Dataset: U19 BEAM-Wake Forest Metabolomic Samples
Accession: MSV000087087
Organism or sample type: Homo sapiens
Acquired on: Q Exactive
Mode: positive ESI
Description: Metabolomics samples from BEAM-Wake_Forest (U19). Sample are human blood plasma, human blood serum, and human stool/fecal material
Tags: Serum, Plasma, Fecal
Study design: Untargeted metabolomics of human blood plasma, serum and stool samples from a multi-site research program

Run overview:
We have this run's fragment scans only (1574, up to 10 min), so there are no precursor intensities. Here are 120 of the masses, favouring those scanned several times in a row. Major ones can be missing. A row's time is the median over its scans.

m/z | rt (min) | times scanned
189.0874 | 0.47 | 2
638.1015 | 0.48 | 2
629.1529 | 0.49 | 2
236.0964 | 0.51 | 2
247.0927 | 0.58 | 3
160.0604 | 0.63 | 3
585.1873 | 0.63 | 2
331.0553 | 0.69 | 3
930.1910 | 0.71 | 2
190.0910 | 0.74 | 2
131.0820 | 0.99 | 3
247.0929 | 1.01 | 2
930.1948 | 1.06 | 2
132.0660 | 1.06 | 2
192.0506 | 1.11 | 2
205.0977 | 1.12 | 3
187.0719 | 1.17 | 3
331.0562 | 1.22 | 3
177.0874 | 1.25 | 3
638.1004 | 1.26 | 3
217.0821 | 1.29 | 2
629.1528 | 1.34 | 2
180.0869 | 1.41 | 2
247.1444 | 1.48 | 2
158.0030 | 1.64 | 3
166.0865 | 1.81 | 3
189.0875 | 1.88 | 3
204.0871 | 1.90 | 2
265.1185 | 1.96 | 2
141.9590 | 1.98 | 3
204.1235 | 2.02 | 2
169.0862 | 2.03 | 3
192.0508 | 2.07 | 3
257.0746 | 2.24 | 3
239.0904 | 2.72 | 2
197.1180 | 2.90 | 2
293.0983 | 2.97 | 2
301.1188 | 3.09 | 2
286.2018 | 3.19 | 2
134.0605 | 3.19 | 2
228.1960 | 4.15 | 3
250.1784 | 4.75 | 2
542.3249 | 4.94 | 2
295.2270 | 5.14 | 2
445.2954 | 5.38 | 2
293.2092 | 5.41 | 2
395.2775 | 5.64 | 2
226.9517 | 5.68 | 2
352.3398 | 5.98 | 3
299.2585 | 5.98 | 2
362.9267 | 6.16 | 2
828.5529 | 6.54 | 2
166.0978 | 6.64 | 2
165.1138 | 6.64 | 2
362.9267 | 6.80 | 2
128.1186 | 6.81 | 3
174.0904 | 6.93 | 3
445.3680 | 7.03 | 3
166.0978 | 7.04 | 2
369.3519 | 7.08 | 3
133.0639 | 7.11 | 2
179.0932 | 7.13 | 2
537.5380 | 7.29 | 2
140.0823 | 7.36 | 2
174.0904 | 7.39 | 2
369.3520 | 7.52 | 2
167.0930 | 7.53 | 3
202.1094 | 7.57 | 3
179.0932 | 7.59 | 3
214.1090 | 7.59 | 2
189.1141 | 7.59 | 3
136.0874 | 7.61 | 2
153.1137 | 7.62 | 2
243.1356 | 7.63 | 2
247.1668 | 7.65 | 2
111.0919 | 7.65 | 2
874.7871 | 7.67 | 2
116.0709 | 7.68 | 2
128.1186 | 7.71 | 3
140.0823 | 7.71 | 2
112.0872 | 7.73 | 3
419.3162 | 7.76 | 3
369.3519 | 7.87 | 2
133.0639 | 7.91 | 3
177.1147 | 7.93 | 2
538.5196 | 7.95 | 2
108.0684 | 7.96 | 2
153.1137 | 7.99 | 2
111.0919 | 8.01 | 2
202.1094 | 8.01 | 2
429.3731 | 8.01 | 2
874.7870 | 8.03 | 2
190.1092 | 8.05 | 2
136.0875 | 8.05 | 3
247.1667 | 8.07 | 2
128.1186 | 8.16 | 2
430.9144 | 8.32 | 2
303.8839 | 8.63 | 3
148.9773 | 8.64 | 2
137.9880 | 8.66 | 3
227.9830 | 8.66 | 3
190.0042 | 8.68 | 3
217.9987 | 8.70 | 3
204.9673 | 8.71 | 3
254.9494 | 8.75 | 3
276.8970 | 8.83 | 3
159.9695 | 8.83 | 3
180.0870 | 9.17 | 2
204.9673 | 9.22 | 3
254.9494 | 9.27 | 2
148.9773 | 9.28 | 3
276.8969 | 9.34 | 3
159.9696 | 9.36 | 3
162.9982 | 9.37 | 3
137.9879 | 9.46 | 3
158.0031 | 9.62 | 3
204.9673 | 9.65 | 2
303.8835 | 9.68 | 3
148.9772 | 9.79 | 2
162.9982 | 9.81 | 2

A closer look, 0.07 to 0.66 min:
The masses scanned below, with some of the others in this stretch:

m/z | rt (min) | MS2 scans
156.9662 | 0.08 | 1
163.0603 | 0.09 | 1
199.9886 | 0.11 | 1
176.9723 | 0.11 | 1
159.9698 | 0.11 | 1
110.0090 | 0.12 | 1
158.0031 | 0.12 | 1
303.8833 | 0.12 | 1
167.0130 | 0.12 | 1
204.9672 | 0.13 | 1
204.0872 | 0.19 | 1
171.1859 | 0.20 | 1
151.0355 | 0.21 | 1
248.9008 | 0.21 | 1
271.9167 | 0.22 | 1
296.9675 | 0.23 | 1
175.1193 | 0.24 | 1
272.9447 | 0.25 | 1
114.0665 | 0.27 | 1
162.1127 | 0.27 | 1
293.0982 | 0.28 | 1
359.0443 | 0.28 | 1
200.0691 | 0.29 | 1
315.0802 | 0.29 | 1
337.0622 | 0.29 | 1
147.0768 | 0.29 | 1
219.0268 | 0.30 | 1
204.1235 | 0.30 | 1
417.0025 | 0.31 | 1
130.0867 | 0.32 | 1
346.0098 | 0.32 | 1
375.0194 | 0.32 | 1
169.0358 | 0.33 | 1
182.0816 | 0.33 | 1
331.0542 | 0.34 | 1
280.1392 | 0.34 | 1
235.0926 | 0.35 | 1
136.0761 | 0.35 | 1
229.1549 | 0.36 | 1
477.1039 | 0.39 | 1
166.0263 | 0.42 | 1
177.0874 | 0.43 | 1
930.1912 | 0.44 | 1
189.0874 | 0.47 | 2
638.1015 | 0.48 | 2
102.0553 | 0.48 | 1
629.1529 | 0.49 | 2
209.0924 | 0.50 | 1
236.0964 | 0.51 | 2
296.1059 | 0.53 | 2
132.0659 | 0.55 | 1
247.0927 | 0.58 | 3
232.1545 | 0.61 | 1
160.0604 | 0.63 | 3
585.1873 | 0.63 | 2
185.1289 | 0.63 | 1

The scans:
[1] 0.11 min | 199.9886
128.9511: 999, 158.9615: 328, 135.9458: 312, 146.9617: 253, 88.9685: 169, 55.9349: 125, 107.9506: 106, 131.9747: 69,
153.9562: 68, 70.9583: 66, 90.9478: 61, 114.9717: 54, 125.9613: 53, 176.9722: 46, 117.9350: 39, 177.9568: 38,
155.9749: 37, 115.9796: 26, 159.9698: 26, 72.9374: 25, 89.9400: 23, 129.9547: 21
Likely inorganic or metal-containing ion. Estimated probability 0.80.

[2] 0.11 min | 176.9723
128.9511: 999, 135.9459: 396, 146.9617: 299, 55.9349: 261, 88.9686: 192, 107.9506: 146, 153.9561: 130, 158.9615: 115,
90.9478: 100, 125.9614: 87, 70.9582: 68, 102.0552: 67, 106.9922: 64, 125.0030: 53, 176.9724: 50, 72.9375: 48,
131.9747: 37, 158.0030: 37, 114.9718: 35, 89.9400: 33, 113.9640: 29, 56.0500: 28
Likely inorganic or metal-containing ion. Estimated probability 0.80.

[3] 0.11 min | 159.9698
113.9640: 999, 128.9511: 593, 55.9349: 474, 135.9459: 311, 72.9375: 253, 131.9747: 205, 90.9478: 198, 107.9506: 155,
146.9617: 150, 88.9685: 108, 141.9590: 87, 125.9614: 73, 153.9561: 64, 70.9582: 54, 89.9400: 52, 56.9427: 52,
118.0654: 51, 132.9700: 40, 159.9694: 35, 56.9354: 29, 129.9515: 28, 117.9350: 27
Likely inorganic or metal-containing ion. Estimated probability 0.80.

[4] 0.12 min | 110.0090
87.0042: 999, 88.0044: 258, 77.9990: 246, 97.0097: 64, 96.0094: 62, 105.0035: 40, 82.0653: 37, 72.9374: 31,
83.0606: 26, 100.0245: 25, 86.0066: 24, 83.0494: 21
Likely magnesium adduct ion: MgC3H4NO2+. Estimated probability 0.94.

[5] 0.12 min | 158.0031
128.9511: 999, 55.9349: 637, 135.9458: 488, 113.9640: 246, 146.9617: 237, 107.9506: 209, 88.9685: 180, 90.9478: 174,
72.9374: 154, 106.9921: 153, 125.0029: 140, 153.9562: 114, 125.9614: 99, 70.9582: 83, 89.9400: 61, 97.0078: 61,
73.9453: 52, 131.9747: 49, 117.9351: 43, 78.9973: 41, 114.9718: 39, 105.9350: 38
Likely inorganic or metal-containing ion. Estimated probability 0.80.

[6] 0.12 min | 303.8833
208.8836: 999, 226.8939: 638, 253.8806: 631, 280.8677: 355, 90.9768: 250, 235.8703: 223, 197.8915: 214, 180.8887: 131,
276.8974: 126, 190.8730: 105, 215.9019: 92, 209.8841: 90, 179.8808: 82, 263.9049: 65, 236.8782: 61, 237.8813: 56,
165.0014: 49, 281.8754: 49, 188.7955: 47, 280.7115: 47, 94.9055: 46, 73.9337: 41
Likely inorganic or metal-containing ion. Estimated probability 0.80.

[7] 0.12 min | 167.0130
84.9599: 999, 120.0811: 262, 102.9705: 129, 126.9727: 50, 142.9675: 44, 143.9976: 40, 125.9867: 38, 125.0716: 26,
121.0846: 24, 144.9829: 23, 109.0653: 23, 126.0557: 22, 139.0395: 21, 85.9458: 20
Likely calcium adduct ion: CaC5H7N2O2+. Estimated probability 0.86.

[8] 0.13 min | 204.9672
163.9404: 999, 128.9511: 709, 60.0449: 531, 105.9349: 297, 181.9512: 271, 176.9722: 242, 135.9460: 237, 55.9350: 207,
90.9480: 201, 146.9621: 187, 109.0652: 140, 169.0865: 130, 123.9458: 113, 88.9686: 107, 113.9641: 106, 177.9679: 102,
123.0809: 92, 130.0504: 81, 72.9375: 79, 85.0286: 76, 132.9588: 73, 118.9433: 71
Likely inorganic or metal-containing ion. Estimated probability 0.80.

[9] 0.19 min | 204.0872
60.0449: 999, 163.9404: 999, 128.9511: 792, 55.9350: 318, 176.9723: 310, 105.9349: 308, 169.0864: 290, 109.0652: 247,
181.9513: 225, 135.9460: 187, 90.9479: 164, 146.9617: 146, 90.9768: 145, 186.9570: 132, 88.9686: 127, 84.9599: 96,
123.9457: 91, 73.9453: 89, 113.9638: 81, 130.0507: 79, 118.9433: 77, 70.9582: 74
Ion formula C8H14NO5+; adduct and structure open. A better scan would help confirm this. Some main peaks are unassigned, so the spectrum may be mixed.

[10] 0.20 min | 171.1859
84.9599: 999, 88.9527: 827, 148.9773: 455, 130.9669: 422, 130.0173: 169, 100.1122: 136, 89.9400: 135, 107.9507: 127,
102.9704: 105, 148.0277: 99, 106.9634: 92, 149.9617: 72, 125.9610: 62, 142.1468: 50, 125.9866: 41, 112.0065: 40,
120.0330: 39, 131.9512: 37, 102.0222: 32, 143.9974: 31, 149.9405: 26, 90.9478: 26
Tentative composition C10H23N2+. A better scan would help confirm this. Some main peaks are unassigned, so the spectrum may be mixed.

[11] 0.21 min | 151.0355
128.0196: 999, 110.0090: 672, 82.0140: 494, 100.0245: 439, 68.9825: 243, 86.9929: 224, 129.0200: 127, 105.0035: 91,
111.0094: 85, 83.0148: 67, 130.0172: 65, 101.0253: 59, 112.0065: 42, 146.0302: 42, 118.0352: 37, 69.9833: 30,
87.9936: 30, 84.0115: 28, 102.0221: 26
Likely magnesium adduct ion: MgC5H7N2O2+. Estimated probability 0.79.

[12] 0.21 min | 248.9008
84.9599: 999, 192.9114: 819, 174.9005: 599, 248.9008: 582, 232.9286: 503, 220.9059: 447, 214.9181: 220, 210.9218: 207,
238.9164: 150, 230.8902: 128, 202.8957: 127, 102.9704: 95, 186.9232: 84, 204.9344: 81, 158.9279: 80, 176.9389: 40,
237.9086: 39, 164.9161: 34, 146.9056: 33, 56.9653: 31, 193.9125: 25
Likely inorganic or metal-containing ion. Estimated probability 0.80.

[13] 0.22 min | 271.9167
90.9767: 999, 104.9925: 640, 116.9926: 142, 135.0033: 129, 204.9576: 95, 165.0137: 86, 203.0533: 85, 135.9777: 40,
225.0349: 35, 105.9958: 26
Likely inorganic or metal-containing ion. A better scan would help confirm this. Estimated probability 0.78.

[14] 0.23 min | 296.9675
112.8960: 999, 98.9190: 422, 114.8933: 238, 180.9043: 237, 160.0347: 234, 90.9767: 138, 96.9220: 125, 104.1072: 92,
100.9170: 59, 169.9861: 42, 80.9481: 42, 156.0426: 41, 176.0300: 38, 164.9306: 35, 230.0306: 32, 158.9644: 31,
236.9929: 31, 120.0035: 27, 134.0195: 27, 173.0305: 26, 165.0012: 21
Likely inorganic or metal-containing ion. Estimated probability 0.65.

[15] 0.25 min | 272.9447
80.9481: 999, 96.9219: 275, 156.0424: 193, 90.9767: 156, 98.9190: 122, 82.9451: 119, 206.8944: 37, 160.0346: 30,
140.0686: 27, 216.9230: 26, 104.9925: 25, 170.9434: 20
Likely inorganic or metal-containing ion. Estimated probability 0.80.

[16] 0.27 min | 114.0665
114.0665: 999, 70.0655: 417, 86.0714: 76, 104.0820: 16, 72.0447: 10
Ion formula C4H8N3O+; adduct and structure open.

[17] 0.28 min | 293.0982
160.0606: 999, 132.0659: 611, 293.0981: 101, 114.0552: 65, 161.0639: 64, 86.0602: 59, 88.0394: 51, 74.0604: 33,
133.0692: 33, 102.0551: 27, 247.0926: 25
[M+H]+, C10H16N2O8, O=C(O)CN(CCN(CC(=O)O)CC(=O)O)CC(=O)O, EDTA [level 2].
Fragment ions:
293.0981 C10H17N2O8+ precursor
247.0926 C9H15N2O6+ (loss of CH2O2)
160.0606 C6H10NO4+ (loss of C4H7NO4)
132.0659 C5H10NO3+ (loss of C5H7NO5)
114.0552 C5H8NO2+ (loss of C5H9NO6)
102.0551 C4H8NO2+ (loss of C6H9NO6)
88.0394 C3H6NO2+
86.0602 C4H8NO+
74.0604 C3H8NO+

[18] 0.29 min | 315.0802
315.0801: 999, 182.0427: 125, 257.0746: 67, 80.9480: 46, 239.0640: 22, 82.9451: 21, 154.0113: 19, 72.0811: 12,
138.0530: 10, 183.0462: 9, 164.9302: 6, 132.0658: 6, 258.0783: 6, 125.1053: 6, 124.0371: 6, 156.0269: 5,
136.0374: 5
Elutes with scan 17, and the two masses fit one molecule, C10H16N2O8, as [M+H]+ there and [M+Na]+ here. [M+Na]+ of C10H16N2O8, probably EDTA, O=C(O)CN(CCN(CC(=O)O)CC(=O)O)CC(=O)O. Estimated probability 0.89. Class: Carboxylic acids and derivatives.
Possible structures for C10H16N2O8 [M+Na]+ (probability):
EDTA, O=C(O)CN(CCN(CC(=O)O)CC(=O)O)CC(=O)O: 0.89
not listed: 0.11
Fragment ions:
315.0801 C10H16N2NaO8+ precursor
257.0746 C8H14N2NaO6+ (loss of C2H2O2)
239.0640 C8H12N2NaO5+ (loss of C2H4O3)
182.0427 C6H9NNaO4+ (loss of C4H7NO4)
156.0269 C4H7NNaO4+ (loss of C6H9NO4)
154.0113 C4H5NNaO4+ (loss of C6H11NO4)
138.0530 C5H9NNaO2+ (loss of C5H7NO6)
136.0374 C5H7NNaO2+ (loss of C5H9NO6)
132.0658 C5H10NO3+ (loss of C5H6NNaO5)
124.0371 C4H7NNaO2+ (loss of C6H9NO6)
72.0811 C4H10N+

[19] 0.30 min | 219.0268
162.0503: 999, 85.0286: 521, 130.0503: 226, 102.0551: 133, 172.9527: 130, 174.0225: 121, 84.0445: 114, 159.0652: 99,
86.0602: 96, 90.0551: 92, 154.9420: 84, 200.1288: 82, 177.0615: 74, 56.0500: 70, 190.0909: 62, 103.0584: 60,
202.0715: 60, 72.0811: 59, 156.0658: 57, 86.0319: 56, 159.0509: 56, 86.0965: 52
Tentative composition C6H12KO6+. A better scan would help confirm this. Some main peaks are unassigned, so the spectrum may be mixed.

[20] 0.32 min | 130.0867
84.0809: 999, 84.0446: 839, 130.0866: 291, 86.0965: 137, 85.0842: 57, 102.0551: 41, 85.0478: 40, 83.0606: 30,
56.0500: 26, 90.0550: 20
[M+H]+ of C6H11NO2; best candidate, uncertain: Pipecolic acid, O=C(O)C1CCCCN1. Estimated probability 0.69.
Possible structures for C6H11NO2 [M+H]+ (probability):
Pipecolic acid, O=C(O)C1CCCCN1: 0.69
not listed: 0.31
Fragment ions:
130.0866 C6H12NO2+ precursor
102.0551 C4H8NO2+ (loss of C2H4)
86.0965 C5H12N+ (loss of CO2)
84.0809 C5H10N+ (loss of CH2O2)
84.0446 C4H6NO+ (loss of C2H6O)

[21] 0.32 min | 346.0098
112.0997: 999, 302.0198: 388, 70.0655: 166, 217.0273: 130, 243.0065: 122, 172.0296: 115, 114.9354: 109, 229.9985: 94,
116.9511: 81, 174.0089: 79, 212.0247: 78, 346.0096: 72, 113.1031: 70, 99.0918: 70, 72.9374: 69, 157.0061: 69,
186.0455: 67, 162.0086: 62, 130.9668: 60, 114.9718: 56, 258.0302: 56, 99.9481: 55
Precursor loses CO2 to 302.0198. Low-mass fragments fit 99.0918 C5H11N2+, 70.0655 C4H8N+.

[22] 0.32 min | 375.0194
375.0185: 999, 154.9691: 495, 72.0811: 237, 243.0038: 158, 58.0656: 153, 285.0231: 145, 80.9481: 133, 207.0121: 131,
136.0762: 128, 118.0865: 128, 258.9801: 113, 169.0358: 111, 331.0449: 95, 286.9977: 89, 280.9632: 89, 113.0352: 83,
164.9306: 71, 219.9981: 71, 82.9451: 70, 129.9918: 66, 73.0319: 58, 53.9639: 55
Low-mass fragments fit 136.0762 C8H10NO+, 118.0865 C5H12NO2+, 113.0352 C4H5N2O2+, 72.0811 C4H10N+, 58.0656 C3H8N+.

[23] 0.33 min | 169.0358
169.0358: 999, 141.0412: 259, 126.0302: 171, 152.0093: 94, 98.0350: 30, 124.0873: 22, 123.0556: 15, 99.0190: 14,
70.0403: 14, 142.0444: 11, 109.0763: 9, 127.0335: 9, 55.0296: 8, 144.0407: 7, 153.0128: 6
Putatively Uric acid (C5H4N4O3, [M+H]+): c12[nH]c(=O)[nH]c1[nH]c(=O)[nH]c2=O.
Fragment ions:
169.0358 C5H5N4O3+ precursor
141.0412 C4H5N4O2+ (loss of CO)
126.0302 C4H4N3O2+ (loss of HNCO)
99.0190 C3H3N2O2+ (loss of C2H2N2O)
98.0350 C3H4N3O+ (loss of C2HNO2)

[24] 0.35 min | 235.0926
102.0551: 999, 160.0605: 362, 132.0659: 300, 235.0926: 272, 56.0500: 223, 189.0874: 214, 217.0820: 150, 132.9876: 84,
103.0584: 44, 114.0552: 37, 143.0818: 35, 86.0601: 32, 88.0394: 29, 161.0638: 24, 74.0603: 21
[M+H]+ of C8H14N2O6, probably Ethylenediaminetriacetic acid, O=C(O)CNCCN(CC(=O)O)CC(=O)O. Estimated probability 0.71. Class: Carboxylic acids and derivatives.
Possible structures for C8H14N2O6 [M+H]+ (probability):
Ethylenediaminetriacetic acid, O=C(O)CNCCN(CC(=O)O)CC(=O)O: 0.71
not listed: 0.29
Fragment ions:
235.0926 C8H15N2O6+ precursor
217.0820 C8H13N2O5+ (loss of H2O)
189.0874 C7H13N2O4+ (loss of CH2O2)
160.0605 C6H10NO4+ (loss of C2H5NO2)
132.9876 C2HN2O5+ (loss of C6H14O)
132.0659 C5H10NO3+ (loss of C3H5NO3)
102.0551 C4H8NO2+ (loss of C4H7NO4)
56.0500 C3H6N+ (loss of C5H9NO6)

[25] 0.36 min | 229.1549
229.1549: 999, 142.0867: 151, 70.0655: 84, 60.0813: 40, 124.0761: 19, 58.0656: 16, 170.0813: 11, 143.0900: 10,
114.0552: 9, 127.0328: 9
[M]+ of C11H21N2O3, probably Tmap, CC(C(=O)N1CCCC1C(=O)[O-])[N+](C)(C)C. Estimated probability 0.71.
Possible structures for C11H20N2O3 [M]+ (probability):
Tmap, CC(C(=O)N1CCCC1C(=O)[O-])[N+](C)(C)C: 0.71
not listed: 0.29
Fragment ions:
229.1549 C11H21N2O3+ precursor
170.0813 C8H12NO3+ (loss of C3H9N)
142.0867 C7H12NO2+ (loss of C4H9NO)
124.0761 C7H10NO+ (loss of C4H11NO2)
114.0552 C5H8NO2+ (loss of C6H13NO)
70.0655 C4H8N+ pyrrolinium (proline/pyrrolidine immonium)
60.0813 C3H10N+ protonated trimethylamine
58.0656 C3H8N+ (loss of C8H13NO3)

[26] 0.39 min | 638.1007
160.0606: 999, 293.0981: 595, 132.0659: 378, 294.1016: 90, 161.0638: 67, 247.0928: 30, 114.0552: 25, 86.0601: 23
Low-mass fragments fit 160.0606 C6H10NO4+, 132.0659 C5H10NO3+.

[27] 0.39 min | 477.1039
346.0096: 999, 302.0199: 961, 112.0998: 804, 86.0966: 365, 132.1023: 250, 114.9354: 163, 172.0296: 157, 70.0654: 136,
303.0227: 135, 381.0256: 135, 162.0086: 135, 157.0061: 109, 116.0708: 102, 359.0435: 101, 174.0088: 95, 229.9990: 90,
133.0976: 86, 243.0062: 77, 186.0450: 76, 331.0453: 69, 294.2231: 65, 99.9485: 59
Low-mass fragments fit 133.0976 C5H13N2O2+, 132.1023 C6H14NO2+, 116.0708 C5H10NO2+, 86.0966 C5H12N+, 70.0654 C4H8N+.

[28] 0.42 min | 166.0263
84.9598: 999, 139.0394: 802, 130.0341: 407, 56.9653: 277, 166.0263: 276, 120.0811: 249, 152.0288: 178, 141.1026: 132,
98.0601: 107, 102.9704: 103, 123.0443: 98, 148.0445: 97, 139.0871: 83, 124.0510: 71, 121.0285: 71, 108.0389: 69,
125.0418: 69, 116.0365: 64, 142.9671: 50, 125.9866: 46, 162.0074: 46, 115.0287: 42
Likely calcium adduct ion: CaC2H10N2O4+. Estimated probability 0.53.

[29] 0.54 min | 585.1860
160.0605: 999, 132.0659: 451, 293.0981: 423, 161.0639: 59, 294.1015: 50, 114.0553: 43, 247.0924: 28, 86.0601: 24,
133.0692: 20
Low-mass fragments fit 160.0605 C6H10NO4+, 132.0659 C5H10NO3+.

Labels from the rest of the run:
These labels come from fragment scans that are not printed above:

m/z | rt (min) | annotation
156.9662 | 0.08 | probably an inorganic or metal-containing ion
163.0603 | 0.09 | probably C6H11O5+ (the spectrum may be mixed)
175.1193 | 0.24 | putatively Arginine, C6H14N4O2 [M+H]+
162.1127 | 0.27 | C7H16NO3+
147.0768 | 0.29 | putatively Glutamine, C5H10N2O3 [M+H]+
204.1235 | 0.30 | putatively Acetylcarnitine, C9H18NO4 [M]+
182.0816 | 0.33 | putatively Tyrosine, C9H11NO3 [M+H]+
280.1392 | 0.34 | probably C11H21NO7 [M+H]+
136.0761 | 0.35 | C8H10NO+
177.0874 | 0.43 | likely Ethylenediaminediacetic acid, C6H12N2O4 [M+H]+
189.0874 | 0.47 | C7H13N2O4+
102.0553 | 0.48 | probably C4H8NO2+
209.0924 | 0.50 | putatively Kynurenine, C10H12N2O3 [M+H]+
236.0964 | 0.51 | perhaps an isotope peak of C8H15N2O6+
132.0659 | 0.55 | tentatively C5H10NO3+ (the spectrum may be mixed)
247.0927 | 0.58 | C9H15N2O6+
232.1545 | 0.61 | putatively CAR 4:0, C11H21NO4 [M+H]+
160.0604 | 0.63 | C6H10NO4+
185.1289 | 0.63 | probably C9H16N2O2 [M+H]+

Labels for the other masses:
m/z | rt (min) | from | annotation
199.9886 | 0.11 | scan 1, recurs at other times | probably an inorganic or metal-containing ion (perhaps background, or a peak's tail)
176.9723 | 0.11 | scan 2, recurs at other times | probably an inorganic or metal-containing ion (perhaps background, or a peak's tail)
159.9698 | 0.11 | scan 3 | probably an inorganic or metal-containing ion
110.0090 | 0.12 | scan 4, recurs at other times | probably a magnesium adduct ion (perhaps background, or a peak's tail)
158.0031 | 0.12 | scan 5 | probably an inorganic or metal-containing ion
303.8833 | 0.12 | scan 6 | probably an inorganic or metal-containing ion
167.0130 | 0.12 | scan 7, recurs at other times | probably a calcium adduct ion (perhaps background, or a peak's tail)
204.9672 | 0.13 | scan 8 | probably an inorganic or metal-containing ion
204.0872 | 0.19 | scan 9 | probably C8H14NO5+ (the spectrum may be mixed)
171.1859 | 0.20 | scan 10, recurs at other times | tentatively C10H23N2+ (the spectrum may be mixed) (perhaps background, or a peak's tail)
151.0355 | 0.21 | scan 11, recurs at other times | probably a magnesium adduct ion (perhaps background, or a peak's tail)
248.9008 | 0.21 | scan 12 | probably an inorganic or metal-containing ion
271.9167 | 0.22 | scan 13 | probably an inorganic or metal-containing ion
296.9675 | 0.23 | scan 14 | probably an inorganic or metal-containing ion
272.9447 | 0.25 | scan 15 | probably an inorganic or metal-containing ion
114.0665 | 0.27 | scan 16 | probably C4H8N3O+
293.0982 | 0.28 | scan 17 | putatively EDTA, C10H16N2O8 [M+H]+, usually a lab contaminant
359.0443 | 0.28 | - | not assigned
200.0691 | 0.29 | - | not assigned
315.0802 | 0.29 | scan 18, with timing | probably [M+Na]+ of the molecule that gives 293.0982 (putatively EDTA), usually a lab contaminant
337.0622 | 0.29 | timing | probably [M+2Na-H]+ of the molecule that gives 293.0982 (putatively EDTA), usually a lab contaminant
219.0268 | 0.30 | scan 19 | tentatively C6H12KO6+ (the spectrum may be mixed)
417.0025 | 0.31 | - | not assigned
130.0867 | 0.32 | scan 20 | tentatively Pipecolic acid, C6H11NO2 [M+H]+
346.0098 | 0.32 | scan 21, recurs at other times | not assigned (perhaps background, or a peak's tail)
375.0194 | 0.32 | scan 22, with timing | probably [2M+K]+ of the molecule that gives 169.0358 (putatively Uric acid)
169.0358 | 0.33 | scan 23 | putatively Uric acid, C5H4N4O3 [M+H]+
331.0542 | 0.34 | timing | probably [M+K]+ of the molecule that gives 293.0982 (putatively EDTA), usually a lab contaminant
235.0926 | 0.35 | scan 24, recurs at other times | likely Ethylenediaminetriacetic acid, C8H14N2O6 [M+H]+ (perhaps background, or a peak's tail)
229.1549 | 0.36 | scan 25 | likely Tmap, C11H21N2O3 [M]+
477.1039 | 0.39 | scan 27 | not assigned
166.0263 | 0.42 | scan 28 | probably a calcium adduct ion
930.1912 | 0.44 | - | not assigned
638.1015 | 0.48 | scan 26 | not assigned
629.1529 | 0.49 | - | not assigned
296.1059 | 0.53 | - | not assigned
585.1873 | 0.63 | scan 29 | not assigned

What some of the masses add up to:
- At 0.28 min, 4 masses probably come from one molecule, putatively EDTA (C10H16N2O8), usually a lab contaminant: 293.0982 [M+H]+, 315.0802 [M+Na]+, 331.0542 [M+K]+ and 337.0622 [M+2Na-H]+.
- At 0.33 min, 2 masses probably come from one molecule, putatively Uric acid (C5H4N4O3): 169.0358 [M+H]+ and 375.0194 [2M+K]+.